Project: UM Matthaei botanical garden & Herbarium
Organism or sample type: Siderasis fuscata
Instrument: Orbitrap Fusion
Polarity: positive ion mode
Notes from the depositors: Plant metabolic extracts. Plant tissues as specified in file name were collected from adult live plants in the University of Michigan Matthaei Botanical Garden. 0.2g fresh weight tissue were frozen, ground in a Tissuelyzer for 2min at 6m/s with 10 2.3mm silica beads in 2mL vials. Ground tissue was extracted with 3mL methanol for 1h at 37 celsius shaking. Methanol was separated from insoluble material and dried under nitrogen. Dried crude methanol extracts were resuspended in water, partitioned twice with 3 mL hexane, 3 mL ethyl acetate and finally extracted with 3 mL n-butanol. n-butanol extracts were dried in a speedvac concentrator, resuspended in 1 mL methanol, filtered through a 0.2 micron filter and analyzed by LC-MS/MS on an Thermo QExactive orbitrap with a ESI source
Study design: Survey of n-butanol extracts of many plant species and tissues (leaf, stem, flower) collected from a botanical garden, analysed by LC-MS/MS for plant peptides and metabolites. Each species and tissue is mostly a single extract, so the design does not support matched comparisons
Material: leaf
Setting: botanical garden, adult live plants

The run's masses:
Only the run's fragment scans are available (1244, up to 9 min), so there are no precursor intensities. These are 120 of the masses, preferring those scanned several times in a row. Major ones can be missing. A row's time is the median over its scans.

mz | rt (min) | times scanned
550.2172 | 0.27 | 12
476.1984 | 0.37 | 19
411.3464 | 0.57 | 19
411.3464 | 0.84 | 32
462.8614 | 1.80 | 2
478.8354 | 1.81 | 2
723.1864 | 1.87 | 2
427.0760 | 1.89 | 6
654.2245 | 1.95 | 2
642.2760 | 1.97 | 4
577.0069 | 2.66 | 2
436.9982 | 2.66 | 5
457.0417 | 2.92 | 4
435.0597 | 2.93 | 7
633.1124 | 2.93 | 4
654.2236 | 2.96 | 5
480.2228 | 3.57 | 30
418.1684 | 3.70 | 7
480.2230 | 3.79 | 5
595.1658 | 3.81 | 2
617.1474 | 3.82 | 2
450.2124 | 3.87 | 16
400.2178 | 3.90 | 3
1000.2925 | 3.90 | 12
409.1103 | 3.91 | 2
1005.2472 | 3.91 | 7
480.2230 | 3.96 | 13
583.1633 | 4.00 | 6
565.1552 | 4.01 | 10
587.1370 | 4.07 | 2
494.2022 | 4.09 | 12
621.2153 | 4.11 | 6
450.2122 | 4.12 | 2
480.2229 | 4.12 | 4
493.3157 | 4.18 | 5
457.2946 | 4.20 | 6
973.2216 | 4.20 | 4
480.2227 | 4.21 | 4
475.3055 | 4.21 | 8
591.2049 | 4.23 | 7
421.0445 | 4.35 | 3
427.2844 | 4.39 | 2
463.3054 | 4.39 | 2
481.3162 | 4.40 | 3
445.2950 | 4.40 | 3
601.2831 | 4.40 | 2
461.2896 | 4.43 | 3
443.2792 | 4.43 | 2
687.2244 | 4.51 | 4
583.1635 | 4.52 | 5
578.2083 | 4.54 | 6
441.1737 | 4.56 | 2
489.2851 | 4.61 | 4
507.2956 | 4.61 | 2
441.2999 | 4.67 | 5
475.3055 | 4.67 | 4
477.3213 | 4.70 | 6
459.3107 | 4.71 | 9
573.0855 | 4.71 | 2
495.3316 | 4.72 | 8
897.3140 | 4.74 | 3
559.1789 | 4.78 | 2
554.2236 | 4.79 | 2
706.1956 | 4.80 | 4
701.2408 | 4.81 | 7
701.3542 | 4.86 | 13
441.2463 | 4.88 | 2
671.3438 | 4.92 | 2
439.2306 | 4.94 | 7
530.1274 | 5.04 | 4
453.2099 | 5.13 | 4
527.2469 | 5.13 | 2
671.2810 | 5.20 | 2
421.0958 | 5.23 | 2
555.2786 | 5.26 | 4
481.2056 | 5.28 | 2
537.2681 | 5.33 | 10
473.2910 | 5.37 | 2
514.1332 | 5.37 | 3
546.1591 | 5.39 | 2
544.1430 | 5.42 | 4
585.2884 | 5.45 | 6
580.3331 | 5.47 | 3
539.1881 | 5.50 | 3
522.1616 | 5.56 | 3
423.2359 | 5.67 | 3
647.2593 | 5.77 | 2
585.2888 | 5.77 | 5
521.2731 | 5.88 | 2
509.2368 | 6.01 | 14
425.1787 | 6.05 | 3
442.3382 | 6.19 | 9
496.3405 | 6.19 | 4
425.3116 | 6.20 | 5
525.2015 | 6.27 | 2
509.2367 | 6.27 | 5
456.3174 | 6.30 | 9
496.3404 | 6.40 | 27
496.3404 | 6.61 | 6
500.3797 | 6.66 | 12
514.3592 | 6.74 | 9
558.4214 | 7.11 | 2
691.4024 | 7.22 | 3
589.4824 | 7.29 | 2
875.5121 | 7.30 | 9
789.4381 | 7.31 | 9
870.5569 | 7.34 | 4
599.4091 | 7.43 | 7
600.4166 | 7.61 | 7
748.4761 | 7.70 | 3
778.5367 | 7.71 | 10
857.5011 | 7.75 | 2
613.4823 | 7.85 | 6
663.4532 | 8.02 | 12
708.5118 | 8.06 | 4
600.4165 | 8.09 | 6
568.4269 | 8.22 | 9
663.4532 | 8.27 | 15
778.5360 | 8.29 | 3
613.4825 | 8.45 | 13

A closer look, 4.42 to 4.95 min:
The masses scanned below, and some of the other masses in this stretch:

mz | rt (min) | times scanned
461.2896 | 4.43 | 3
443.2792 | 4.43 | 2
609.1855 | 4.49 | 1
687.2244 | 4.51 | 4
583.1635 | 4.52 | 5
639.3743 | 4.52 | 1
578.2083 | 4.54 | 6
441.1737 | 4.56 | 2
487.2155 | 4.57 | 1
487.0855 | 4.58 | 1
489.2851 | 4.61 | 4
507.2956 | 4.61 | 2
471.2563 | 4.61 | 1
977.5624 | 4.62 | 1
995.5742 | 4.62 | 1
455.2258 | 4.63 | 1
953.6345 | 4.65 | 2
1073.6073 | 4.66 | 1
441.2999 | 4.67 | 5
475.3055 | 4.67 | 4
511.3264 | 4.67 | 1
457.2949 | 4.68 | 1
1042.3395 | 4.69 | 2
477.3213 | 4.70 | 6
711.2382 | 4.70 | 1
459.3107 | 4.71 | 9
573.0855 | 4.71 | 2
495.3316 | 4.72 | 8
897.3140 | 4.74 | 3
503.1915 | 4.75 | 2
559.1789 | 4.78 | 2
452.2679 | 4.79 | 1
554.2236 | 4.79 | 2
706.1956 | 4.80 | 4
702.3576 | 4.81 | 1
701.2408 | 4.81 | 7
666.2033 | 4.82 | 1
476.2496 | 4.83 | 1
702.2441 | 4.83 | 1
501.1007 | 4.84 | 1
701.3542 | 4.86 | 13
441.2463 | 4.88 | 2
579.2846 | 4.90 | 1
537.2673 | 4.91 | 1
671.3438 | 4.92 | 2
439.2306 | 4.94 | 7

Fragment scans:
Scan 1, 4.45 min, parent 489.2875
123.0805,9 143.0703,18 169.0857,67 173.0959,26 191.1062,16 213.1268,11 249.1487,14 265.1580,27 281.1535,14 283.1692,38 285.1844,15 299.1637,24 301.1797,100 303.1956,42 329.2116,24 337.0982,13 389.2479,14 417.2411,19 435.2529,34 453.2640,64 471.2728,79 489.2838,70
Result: Composition C28H41O7+; not identified further. (p = 1.00).
Fragment ions: 123.0805 C8H11O+; 143.0703 C7H11O3+; 169.0857 C9H13O3+; 173.0959 C12H13O+; 191.1062 C12H15O2+; 213.1268 C15H17O+; 249.1487 C15H21O3+; 265.1580 C19H21O+; 281.1535 C19H21O2+; 283.1692 C19H23O2+; 285.1844 C19H25O2+; 299.1637 C19H23O3+; 301.1797 C19H25O3+; 303.1956 C19H27O3+; 329.2116 C21H29O3+; 389.2479 C27H33O2+; 417.2411 C28H33O3+; 435.2529 C28H35O4+ (3 H2O lost); 453.2640 C28H37O5+ (2 H2O lost); 471.2728 C28H39O6+ (H2O lost); 489.2838 precursor
Ranked candidates for C28H42O8 [M+H-H2O]+: CC1C(=O)OCC1CC(O)C(C)(O)C1CCC2(O)C3=CC(=O)C4CC(O)C(O)CC4(C)C3CCC12C 22%; something else 78%

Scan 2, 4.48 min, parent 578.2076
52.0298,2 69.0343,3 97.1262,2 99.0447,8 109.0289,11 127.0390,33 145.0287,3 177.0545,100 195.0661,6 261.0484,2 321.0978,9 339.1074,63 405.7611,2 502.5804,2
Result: [M+NH4]+ of C24H32O15; a weak lead is COc1cc(C=CC(=O)OCC2OC(CO)(OC3OC(COC(C)=O)C(O)C(O)C3O)C(O)C2O)ccc1O or something close to it. (p = 0.53). Class: Cinnamic acids and derivatives.
Fragment ions: 99.0447 C5H7O2+; 109.0289 C6H5O2+; 127.0390 C6H7O3+; 177.0545 C10H9O3+; 195.0661 C10H11O4+; 321.0978 C16H17O7+; 339.1074 C16H19O8+
Ranked candidates for C24H32O15 [M+NH4]+: COc1cc(C=CC(=O)OCC2OC(CO)(OC3OC(COC(C)=O)C(O)C(O)C3O)C(O)C2O)ccc1O 23%; something else 77%

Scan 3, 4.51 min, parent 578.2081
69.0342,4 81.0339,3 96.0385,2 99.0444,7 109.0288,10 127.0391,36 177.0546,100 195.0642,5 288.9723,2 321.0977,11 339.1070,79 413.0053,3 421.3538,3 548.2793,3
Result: [M+NH4]+ of C24H32O15; a weak lead is COc1cc(C=CC(=O)OCC2OC(CO)(OC3OC(COC(C)=O)C(O)C(O)C3O)C(O)C2O)ccc1O or something close to it. (p = 0.53). Class: Cinnamic acids and derivatives.
Fragment ions: 99.0444 C5H7O2+; 109.0288 C6H5O2+; 127.0391 C6H7O3+; 177.0546 C10H9O3+; 321.0977 C16H17O7+; 339.1070 C16H19O8+
Ranked candidates for C24H32O15 [M+NH4]+: COc1cc(C=CC(=O)OCC2OC(CO)(OC3OC(COC(C)=O)C(O)C(O)C3O)C(O)C2O)ccc1O 23%; something else 77%

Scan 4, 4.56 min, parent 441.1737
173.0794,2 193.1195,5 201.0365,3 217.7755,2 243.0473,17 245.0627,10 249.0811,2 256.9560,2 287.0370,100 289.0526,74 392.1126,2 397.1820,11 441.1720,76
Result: Ion C19H30NaO10+, likely [M+Na]+ of C19H30O10; structure open. (p = 0.99).
Fragment ions: 193.1195 C10H18NaO2+; 243.0473 C8H12NaO7+; 245.0627 C8H14NaO7+; 287.0370 C9H12NaO9+; 289.0526 C9H14NaO9+; 397.1820 C18H30NaO8+ (CO2 lost); 441.1720 precursor

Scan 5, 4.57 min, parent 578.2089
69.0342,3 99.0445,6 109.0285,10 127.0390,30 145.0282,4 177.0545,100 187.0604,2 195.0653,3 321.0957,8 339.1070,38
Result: [M+NH4]+ of C24H32O15; a weak lead is COc1cc(C=CC(=O)OCC2OC(CO)(OC3OC(COC(C)=O)C(O)C(O)C3O)C(O)C2O)ccc1O or something close to it. (p = 0.53).
Fragment ions: 99.0445 C5H7O2+; 109.0285 C6H5O2+; 127.0390 C6H7O3+; 177.0545 C10H9O3+; 321.0957 C16H17O7+; 339.1070 C16H19O8+
Ranked candidates for C24H32O15 [M+NH4]+: COc1cc(C=CC(=O)OCC2OC(CO)(OC3OC(COC(C)=O)C(O)C(O)C3O)C(O)C2O)ccc1O 23%; something else 77%

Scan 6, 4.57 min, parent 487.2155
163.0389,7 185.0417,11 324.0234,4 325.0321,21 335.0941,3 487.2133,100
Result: Best ion formula, uncertain: C21H36NaO11+. A better scan would help confirm this.

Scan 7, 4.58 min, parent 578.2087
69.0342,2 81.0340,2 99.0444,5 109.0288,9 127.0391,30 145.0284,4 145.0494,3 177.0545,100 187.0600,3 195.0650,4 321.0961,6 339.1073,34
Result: [M+NH4]+ of C24H32O15; a weak lead is COc1cc(C=CC(=O)OCC2OC(CO)(OC3OC(COC(C)=O)C(O)C(O)C3O)C(O)C2O)ccc1O or something close to it. (p = 0.53).
Fragment ions: 99.0444 C5H7O2+; 109.0288 C6H5O2+; 127.0391 C6H7O3+; 177.0545 C10H9O3+; 321.0961 C16H17O7+; 339.1073 C16H19O8+
Ranked candidates for C24H32O15 [M+NH4]+: COc1cc(C=CC(=O)OCC2OC(CO)(OC3OC(COC(C)=O)C(O)C(O)C3O)C(O)C2O)ccc1O 23%; something else 77%

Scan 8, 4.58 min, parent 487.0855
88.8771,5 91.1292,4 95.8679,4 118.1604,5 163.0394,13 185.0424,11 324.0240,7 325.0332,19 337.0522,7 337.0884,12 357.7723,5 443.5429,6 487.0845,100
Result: [M+Na]+ of C21H20O12; a weak lead is Hyperoside, O=c1c(OC2OC(CO)C(O)C(O)C2O)c(-c2ccc(O)c(O)c2)oc2cc(O)cc(O)c12 or something close to it. (p = 0.60).
Fragment ions: 163.0394 C9H7O3+; 185.0424 C6H10NaO5+; 324.0240 C15H9NaO7+•; 325.0332 C15H10NaO7+; 337.0522 C13H14NaO9+; 487.0845 precursor
Ranked candidates for C21H20O12 [M+Na]+: Hyperoside, O=c1c(OC2OC(CO)C(O)C(O)C2O)c(-c2ccc(O)c(O)c2)oc2cc(O)cc(O)c12 18%; O=c1c(OC2OC(CO)C(O)C(O)C2O)c(-c2cc(O)cc(O)c2)oc2cc(O)cc(O)c12 7%; Isoquercitroside, O=c1c(OC2OC(C(O)CO)C(O)C2O)c(-c2ccc(O)c(O)c2)oc2cc(O)cc(O)c12 6%; Spiraeoside, O=c1c(O)c(-c2ccc(OC3OC(CO)C(O)C(O)C3O)c(O)c2)oc2cc(O)cc(O)c12 5%; O=c1c(OC2OC(CO)C(O)C(O)C2O)c(-c2ccc(O)cc2O)oc2cc(O)cc(O)c12 3%; something else 61%

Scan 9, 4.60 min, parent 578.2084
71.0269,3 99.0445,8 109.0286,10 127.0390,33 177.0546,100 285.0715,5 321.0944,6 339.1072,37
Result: [M+NH4]+ of C24H32O15; a weak lead is COc1cc(C=CC(=O)OCC2OC(CO)(OC3OC(COC(C)=O)C(O)C(O)C3O)C(O)C2O)ccc1O or something close to it. (p = 0.53).
Fragment ions: 99.0445 C5H7O2+; 109.0286 C6H5O2+; 127.0390 C6H7O3+; 177.0546 C10H9O3+; 339.1072 C16H19O8+
Ranked candidates for C24H32O15 [M+NH4]+: COc1cc(C=CC(=O)OCC2OC(CO)(OC3OC(COC(C)=O)C(O)C(O)C3O)C(O)C2O)ccc1O 23%; something else 77%

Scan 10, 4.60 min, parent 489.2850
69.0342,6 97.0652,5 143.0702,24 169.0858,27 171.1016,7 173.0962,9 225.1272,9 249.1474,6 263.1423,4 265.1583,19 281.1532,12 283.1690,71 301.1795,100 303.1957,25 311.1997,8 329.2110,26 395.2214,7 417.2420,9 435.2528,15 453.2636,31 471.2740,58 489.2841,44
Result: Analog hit: Cyasterone | CC1OC(=O)C(C)C1CC(O)C(C)(O)C1CCC2(O)C3=CC(=O)C4CC(O)C(O)CC4(C)C3CCC12C | [M+H-H2O]+ | delta -14.0157 | -CH2. Ion formula C28H41O7+. The scaffold is a hypothesis.
Fragment ions: 97.0652 C6H9O+; 143.0702 C7H11O3+; 169.0858 C9H13O3+; 173.0962 C12H13O+; 225.1272 C16H17O+; 263.1423 C19H19O+; 265.1583 C19H21O+; 281.1532 C19H21O2+; 283.1690 C19H23O2+; 301.1795 C19H25O3+; 303.1957 C19H27O3+; 311.1997 C21H27O2+; 329.2110 C21H29O3+; 395.2214 C25H31O4+; 435.2528 C28H35O4+ (3 H2O lost); 453.2636 C28H37O5+ (2 H2O lost); 471.2740 C28H39O6+ (H2O lost); 489.2841 precursor

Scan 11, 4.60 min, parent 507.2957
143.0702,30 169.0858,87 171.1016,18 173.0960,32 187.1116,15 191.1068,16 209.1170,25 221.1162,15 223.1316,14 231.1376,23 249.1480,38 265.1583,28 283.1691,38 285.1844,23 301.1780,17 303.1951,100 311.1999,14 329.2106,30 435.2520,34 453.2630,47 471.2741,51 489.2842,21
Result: Level 3: related to the [M+H]+ ion of Cyasterone, CC1OC(=O)C(C)C1CC(O)C(C)(O)C1CCC2(O)C3=CC(=O)C4CC(O)C(O)CC4(C)C3CCC12C, with -CH2 (-14.0157 Da). Formula C28H42O8, [M+H]+. The scaffold is a hypothesis.
Fragment ions: 143.0702 C7H11O3+; 169.0858 C9H13O3+; 173.0960 C12H13O+; 191.1068 C12H15O2+; 209.1170 C12H17O3+; 231.1376 C15H19O2+; 249.1480 C15H21O3+; 265.1583 C19H21O+; 283.1691 C19H23O2+; 285.1844 C19H25O2+; 303.1951 C19H27O3+; 311.1999 C21H27O2+; 329.2106 C21H29O3+; 435.2520 C28H35O4+; 453.2630 C28H37O5+ (3 H2O lost); 471.2741 C28H39O6+ (2 H2O lost); 489.2842 C28H41O7+ (H2O lost)

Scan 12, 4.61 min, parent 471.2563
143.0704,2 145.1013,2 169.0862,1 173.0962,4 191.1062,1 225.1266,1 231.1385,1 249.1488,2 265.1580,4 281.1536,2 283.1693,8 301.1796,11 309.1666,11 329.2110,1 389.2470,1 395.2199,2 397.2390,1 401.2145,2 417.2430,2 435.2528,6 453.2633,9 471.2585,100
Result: By mass alone: 145.1013 C11H13+, 143.0704 C7H11O3+.

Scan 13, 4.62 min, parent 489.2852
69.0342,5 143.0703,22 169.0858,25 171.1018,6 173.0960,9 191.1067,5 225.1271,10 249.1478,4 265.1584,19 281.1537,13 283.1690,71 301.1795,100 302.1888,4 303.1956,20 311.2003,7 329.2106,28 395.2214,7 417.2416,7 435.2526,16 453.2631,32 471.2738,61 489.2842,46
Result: Elutes with scan 11, and together they fit one molecule, C28H42O8, as [M+H]+ there and [M+H-H2O]+ here. The ion is then C28H41O7+.
Fragment ions: 143.0703 C7H11O3+; 169.0858 C9H13O3+; 173.0960 C12H13O+; 225.1271 C16H17O+; 265.1584 C19H21O+; 281.1537 C19H21O2+; 283.1690 C19H23O2+; 301.1795 C19H25O3+; 303.1956 C19H27O3+; 311.2003 C21H27O2+; 329.2106 C21H29O3+; 395.2214 C25H31O4+; 435.2526 C28H35O4+ (3 H2O lost); 453.2631 C28H37O5+ (2 H2O lost); 471.2738 C28H39O6+ (H2O lost); 489.2842 precursor

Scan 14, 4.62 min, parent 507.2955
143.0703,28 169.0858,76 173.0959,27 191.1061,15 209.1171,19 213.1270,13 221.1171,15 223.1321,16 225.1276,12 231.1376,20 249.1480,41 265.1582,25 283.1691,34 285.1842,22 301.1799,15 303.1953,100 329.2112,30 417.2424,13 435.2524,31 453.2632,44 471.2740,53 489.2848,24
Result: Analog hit: Cyasterone | CC1OC(=O)C(C)C1CC(O)C(C)(O)C1CCC2(O)C3=CC(=O)C4CC(O)C(O)CC4(C)C3CCC12C | [M+H]+ | delta -14.0157 | -CH2. Ion C28H43O8+, neutral C28H42O8. Suggests one CH2 fewer (demethylated form or lower homolog). The link is tentative.
Fragment ions: 143.0703 C7H11O3+; 169.0858 C9H13O3+; 173.0959 C12H13O+; 191.1061 C12H15O2+; 209.1171 C12H17O3+; 213.1270 C15H17O+; 223.1321 C13H19O3+; 225.1276 C16H17O+; 231.1376 C15H19O2+; 249.1480 C15H21O3+; 265.1582 C19H21O+; 283.1691 C19H23O2+; 285.1842 C19H25O2+; 301.1799 C19H25O3+; 303.1953 C19H27O3+; 329.2112 C21H29O3+; 417.2424 C28H33O3+; 435.2524 C28H35O4+; 453.2632 C28H37O5+ (3 H2O lost); 471.2740 C28H39O6+ (2 H2O lost); 489.2848 C28H41O7+ (H2O lost)

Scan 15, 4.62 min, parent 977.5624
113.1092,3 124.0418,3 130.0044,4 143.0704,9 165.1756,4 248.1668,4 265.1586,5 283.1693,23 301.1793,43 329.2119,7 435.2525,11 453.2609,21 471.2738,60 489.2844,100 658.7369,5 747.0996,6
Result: Best ion formula, uncertain: C56H81O14+. (p = 0.70).
Fragment ions: 143.0704 C7H11O3+; 265.1586 C19H21O+; 283.1693 C19H23O2+; 301.1793 C19H25O3+; 329.2119 C21H29O3+; 435.2525 C28H35O4+; 471.2738 C28H39O6+; 489.2844 C28H41O7+

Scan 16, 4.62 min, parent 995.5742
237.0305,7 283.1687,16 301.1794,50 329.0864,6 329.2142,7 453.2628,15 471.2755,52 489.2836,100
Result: Best ion formula, uncertain: C56H83O15+. Another ion of the same compound would help confirm this. (p = 0.62).
Fragment ions: 283.1687 C19H23O2+; 301.1794 C19H25O3+; 329.0864 C14H17O9+; 453.2628 C28H37O5+; 471.2755 C28H39O6+; 489.2836 C28H41O7+

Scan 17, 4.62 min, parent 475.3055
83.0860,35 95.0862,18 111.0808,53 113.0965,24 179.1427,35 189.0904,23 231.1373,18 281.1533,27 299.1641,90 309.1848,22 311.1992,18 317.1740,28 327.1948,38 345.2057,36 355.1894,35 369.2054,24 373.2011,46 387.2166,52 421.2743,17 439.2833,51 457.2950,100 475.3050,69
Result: Composition C28H43O6+; not identified further. (p = 1.00). Class: Steroids and steroid derivatives.
Fragment ions: 83.0860 C6H11+; 95.0862 C7H11+; 111.0808 C7H11O+; 113.0965 C7H13O+; 179.1427 C12H19O+; 189.0904 C12H13O2+; 231.1373 C15H19O2+; 299.1641 C19H23O3+; 317.1740 C19H25O4+; 327.1948 C21H27O3+; 345.2057 C21H29O4+; 373.2011 C22H29O5+; 387.2166 C23H31O5+ (C5H12O lost); 421.2743 C28H37O3+ (3 H2O lost); 439.2833 C28H39O4+ (2 H2O lost); 457.2950 C28H41O5+ (H2O lost); 475.3050 precursor

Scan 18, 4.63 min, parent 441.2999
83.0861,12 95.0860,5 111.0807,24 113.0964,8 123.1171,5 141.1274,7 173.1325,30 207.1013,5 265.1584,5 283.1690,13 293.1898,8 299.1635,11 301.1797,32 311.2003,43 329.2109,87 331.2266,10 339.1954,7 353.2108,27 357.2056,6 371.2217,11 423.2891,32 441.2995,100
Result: Composition C28H41O4+; not identified further. (p = 0.97).
Fragment ions: 83.0861 C6H11+; 95.0860 C7H11+; 111.0807 C7H11O+; 113.0964 C7H13O+; 123.1171 C9H15+; 141.1274 C9H17O+; 173.1325 C13H17+; 207.1013 C12H15O3+; 265.1584 C19H21O+; 283.1690 C19H23O2+; 293.1898 C21H25O+; 299.1635 C19H23O3+; 301.1797 C19H25O3+; 311.2003 C21H27O2+; 329.2109 C21H29O3+; 331.2266 C21H31O3+; 339.1954 C22H27O3+; 353.2108 C23H29O3+ (C5H12O lost); 357.2056 C22H29O4+ (C6H12 lost); 371.2217 C23H31O4+ (C5H10 lost); 423.2891 C28H39O3+ (H2O lost); 441.2995 precursor

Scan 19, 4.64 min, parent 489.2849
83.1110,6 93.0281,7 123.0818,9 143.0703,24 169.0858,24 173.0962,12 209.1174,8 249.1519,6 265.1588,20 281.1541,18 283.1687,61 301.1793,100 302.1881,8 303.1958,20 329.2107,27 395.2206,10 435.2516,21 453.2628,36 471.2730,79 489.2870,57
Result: Appears at about the same time as scan 11, and the two masses fit one molecule, C28H42O8, as [M+H]+ there and [M+H-H2O]+ here. So this ion is probably C28H41O7+.
Fragment ions: 143.0703 C7H11O3+; 173.0962 C12H13O+; 265.1588 C19H21O+; 281.1541 C19H21O2+; 283.1687 C19H23O2+; 301.1793 C19H25O3+; 329.2107 C21H29O3+; 435.2516 C28H35O4+ (3 H2O lost); 453.2628 C28H37O5+ (2 H2O lost); 471.2730 C28H39O6+ (H2O lost); 489.2870 precursor

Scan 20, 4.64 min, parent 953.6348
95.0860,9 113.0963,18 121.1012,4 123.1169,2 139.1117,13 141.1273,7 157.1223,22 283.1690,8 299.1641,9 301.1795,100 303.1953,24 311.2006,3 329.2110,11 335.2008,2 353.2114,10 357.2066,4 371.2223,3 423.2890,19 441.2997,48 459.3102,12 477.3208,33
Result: Composition C56H89O12+; not identified further. (p = 0.95).
Fragment ions: 95.0860 C7H11+; 113.0963 C7H13O+; 121.1012 C9H13+; 139.1117 C9H15O+; 141.1273 C9H17O+; 157.1223 C9H17O2+; 283.1690 C19H23O2+; 299.1641 C19H23O3+; 301.1795 C19H25O3+; 303.1953 C19H27O3+; 329.2110 C21H29O3+; 353.2114 C23H29O3+; 423.2890 C28H39O3+; 441.2997 C28H41O4+; 459.3102 C28H43O5+; 477.3208 C28H45O6+

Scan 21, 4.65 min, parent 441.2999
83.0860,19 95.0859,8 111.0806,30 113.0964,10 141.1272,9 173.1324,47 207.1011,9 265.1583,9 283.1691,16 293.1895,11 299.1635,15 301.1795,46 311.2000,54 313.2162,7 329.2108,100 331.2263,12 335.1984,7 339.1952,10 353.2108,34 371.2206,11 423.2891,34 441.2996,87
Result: Composition C28H41O4+; not identified further. (p = 0.97).
Fragment ions: 83.0860 C6H11+; 95.0859 C7H11+; 111.0806 C7H11O+; 113.0964 C7H13O+; 141.1272 C9H17O+; 173.1324 C13H17+; 207.1011 C12H15O3+; 265.1583 C19H21O+; 283.1691 C19H23O2+; 293.1895 C21H25O+; 299.1635 C19H23O3+; 301.1795 C19H25O3+; 311.2000 C21H27O2+; 313.2162 C21H29O2+; 329.2108 C21H29O3+; 331.2263 C21H31O3+; 339.1952 C22H27O3+; 353.2108 C23H29O3+ (C5H12O lost); 371.2206 C23H31O4+ (C5H10 lost); 423.2891 C28H39O3+ (H2O lost); 441.2996 precursor

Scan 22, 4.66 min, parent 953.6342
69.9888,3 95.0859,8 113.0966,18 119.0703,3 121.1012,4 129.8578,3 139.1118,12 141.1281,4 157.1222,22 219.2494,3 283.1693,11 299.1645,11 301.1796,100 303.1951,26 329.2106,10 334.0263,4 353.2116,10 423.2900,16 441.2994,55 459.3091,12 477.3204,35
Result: Composition C56H89O12+; not identified further. (p = 0.95).
Fragment ions: 95.0859 C7H11+; 113.0966 C7H13O+; 139.1118 C9H15O+; 157.1222 C9H17O2+; 283.1693 C19H23O2+; 299.1645 C19H23O3+; 301.1796 C19H25O3+; 303.1951 C19H27O3+; 329.2106 C21H29O3+; 353.2116 C23H29O3+; 423.2900 C28H39O3+; 441.2994 C28H41O4+; 459.3091 C28H43O5+; 477.3204 C28H45O6+

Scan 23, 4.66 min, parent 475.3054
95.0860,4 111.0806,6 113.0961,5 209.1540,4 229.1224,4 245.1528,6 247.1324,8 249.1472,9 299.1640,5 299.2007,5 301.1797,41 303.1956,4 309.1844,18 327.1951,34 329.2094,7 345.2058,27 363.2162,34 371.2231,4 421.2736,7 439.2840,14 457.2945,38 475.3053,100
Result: Composition C28H43O6+; not identified further. (p = 0.99). Class: Steroids and steroid derivatives.
Fragment ions: 95.0860 C7H11+; 111.0806 C7H11O+; 113.0961 C7H13O+; 209.1540 C13H21O2+; 229.1224 C15H17O2+; 245.1528 C16H21O2+; 247.1324 C15H19O3+; 299.1640 C19H23O3+; 299.2007 C20H27O2+; 301.1797 C19H25O3+; 303.1956 C19H27O3+; 327.1951 C21H27O3+; 345.2058 C21H29O4+; 363.2162 C21H31O5+; 371.2231 C23H31O4+; 421.2736 C28H37O3+ (3 H2O lost); 439.2840 C28H39O4+ (2 H2O lost); 457.2945 C28H41O5+ (H2O lost); 475.3053 precursor

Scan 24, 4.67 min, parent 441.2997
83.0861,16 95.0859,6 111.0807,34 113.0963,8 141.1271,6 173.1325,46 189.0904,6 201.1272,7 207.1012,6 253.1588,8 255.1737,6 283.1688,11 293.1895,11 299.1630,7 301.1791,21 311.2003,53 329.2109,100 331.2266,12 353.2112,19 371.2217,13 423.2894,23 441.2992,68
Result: Composition C28H41O4+; not identified further. (p = 0.97).
Fragment ions: 83.0861 C6H11+; 95.0859 C7H11+; 111.0807 C7H11O+; 113.0963 C7H13O+; 141.1271 C9H17O+; 173.1325 C13H17+; 189.0904 C12H13O2+; 201.1272 C14H17O+; 207.1012 C12H15O3+; 253.1588 C18H21O+; 255.1737 C18H23O+; 283.1688 C19H23O2+; 293.1895 C21H25O+; 299.1630 C19H23O3+; 301.1791 C19H25O3+; 311.2003 C21H27O2+; 329.2109 C21H29O3+; 331.2266 C21H31O3+; 353.2112 C23H29O3+ (C5H12O lost); 371.2217 C23H31O4+ (C5H10 lost); 423.2894 C28H39O3+ (H2O lost); 441.2992 precursor

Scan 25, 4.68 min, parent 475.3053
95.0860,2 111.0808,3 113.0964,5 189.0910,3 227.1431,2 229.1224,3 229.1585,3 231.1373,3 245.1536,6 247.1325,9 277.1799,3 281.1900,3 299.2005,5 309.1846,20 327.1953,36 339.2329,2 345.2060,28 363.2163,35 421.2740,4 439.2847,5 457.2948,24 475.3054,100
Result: Composition C28H43O6+; not identified further. (p = 0.99).
Fragment ions: 95.0860 C7H11+; 111.0808 C7H11O+; 113.0964 C7H13O+; 189.0910 C12H13O2+; 227.1431 C16H19O+; 229.1224 C15H17O2+; 229.1585 C16H21O+; 231.1373 C15H19O2+; 245.1536 C16H21O2+; 247.1325 C15H19O3+; 277.1799 C17H25O3+; 281.1900 C20H25O+; 299.2005 C20H27O2+; 327.1953 C21H27O3+; 339.2329 C23H31O2+; 345.2060 C21H29O4+; 363.2163 C21H31O5+; 421.2740 C28H37O3+ (3 H2O lost); 439.2847 C28H39O4+ (2 H2O lost); 457.2948 C28H41O5+ (H2O lost); 475.3054 precursor

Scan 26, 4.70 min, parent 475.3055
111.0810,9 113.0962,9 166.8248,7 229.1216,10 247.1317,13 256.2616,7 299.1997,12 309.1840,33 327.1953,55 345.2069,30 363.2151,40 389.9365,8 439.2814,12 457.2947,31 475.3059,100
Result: Composition C28H43O6+; not identified further. (p = 0.99).
Fragment ions: 111.0810 C7H11O+; 113.0962 C7H13O+; 229.1216 C15H17O2+; 299.1997 C20H27O2+; 327.1953 C21H27O3+; 345.2069 C21H29O4+; 457.2947 C28H41O5+ (H2O lost); 475.3059 precursor

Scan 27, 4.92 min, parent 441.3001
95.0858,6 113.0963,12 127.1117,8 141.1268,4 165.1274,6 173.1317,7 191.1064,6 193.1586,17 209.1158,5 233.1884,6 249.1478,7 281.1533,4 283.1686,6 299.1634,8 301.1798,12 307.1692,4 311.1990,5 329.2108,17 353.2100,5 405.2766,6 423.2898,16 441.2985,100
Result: Composition C28H41O4+; not identified further. (p = 1.00).
Fragment ions: 95.0858 C7H11+; 113.0963 C7H13O+; 127.1117 C8H15O+; 141.1268 C9H17O+; 165.1274 C11H17O+; 173.1317 C13H17+; 191.1064 C12H15O2+; 193.1586 C13H21O+; 249.1478 C15H21O3+; 281.1533 C19H21O2+; 283.1686 C19H23O2+; 299.1634 C19H23O3+; 301.1798 C19H25O3+; 329.2108 C21H29O3+; 353.2100 C23H29O3+ (C5H12O lost); 423.2898 C28H39O3+ (H2O lost); 441.2985 precursor

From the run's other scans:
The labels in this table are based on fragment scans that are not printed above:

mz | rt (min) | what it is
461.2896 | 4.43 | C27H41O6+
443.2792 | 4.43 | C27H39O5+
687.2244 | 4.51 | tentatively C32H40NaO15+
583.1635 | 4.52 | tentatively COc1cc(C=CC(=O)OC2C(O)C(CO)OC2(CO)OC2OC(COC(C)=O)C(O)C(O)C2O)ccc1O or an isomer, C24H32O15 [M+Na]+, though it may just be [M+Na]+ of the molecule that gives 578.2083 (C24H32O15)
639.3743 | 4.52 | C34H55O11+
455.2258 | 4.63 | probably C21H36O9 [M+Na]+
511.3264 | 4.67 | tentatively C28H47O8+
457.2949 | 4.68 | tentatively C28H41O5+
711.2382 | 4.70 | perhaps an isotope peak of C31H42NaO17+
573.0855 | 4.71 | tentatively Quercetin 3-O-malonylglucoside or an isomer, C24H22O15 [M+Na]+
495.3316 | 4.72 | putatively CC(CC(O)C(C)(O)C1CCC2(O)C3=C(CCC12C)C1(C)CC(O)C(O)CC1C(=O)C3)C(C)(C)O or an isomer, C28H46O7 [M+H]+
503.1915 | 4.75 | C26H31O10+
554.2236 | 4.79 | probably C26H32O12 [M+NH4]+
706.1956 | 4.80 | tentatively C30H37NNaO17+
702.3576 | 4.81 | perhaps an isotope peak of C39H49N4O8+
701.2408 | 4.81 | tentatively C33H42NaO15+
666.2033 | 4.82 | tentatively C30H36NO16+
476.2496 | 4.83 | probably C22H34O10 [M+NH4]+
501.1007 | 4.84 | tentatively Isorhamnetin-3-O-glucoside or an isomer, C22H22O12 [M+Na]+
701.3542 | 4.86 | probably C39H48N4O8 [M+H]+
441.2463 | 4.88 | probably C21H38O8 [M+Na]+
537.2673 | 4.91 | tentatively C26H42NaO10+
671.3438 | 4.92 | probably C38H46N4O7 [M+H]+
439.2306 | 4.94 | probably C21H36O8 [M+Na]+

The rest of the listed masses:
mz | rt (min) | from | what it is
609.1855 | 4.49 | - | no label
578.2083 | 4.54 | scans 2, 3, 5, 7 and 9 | tentatively COc1cc(C=CC(=O)OCC2OC(CO)(OC3OC(COC(C)=O)C(O)C(O)C3O)C(O)C2O)ccc1O or an isomer, C24H32O15 [M+NH4]+
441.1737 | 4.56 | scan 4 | probably C19H30O10 [M+Na]+
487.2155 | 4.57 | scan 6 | tentatively C21H36NaO11+
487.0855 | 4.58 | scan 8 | tentatively Hyperoside or an isomer, C21H20O12 [M+Na]+
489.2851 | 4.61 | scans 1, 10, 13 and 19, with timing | probably [M+H-H2O]+ of the molecule that gives 507.2956 (C28H42O8)
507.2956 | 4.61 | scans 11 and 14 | probably C28H42O8 [M+H]+
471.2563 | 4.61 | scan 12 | no label
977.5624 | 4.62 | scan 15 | tentatively C56H81O14+
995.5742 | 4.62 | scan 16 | tentatively C56H83O15+
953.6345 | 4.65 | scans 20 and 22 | C56H89O12+
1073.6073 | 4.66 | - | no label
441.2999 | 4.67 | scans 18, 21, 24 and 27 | C28H41O4+
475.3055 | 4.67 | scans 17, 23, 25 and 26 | C28H43O6+
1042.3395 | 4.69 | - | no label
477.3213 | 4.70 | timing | probably [M+H-H2O]+ of the molecule that gives 495.3316 (C28H46O7)
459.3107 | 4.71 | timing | probably [M+H-2H2O]+ of the molecule that gives 495.3316 (C28H46O7)
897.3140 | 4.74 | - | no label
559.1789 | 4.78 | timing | probably [M+Na]+ of the molecule that gives 554.2236 (C26H32O12)
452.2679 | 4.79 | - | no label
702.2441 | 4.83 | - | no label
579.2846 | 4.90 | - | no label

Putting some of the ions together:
- At 4.61 min, 2 masses probably come from one molecule, C28H42O8: 507.2956 [M+H]+ and 489.2851 [M+H-H2O]+.
- At 4.72 min, 3 masses probably come from one molecule, putatively CC(CC(O)C(C)(O)C1CCC2(O)C3=C(CCC12C)C1(C)CC(O)C(O)CC1C(=O)C3)C(C)(C)O or an isomer (C28H46O7): 495.3316 [M+H]+, 477.3213 [M+H-H2O]+ and 459.3107 [M+H-2H2O]+.
- At 4.79 min, 2 masses probably come from one molecule, C26H32O12: 554.2236 [M+NH4]+ and 559.1789 [M+Na]+.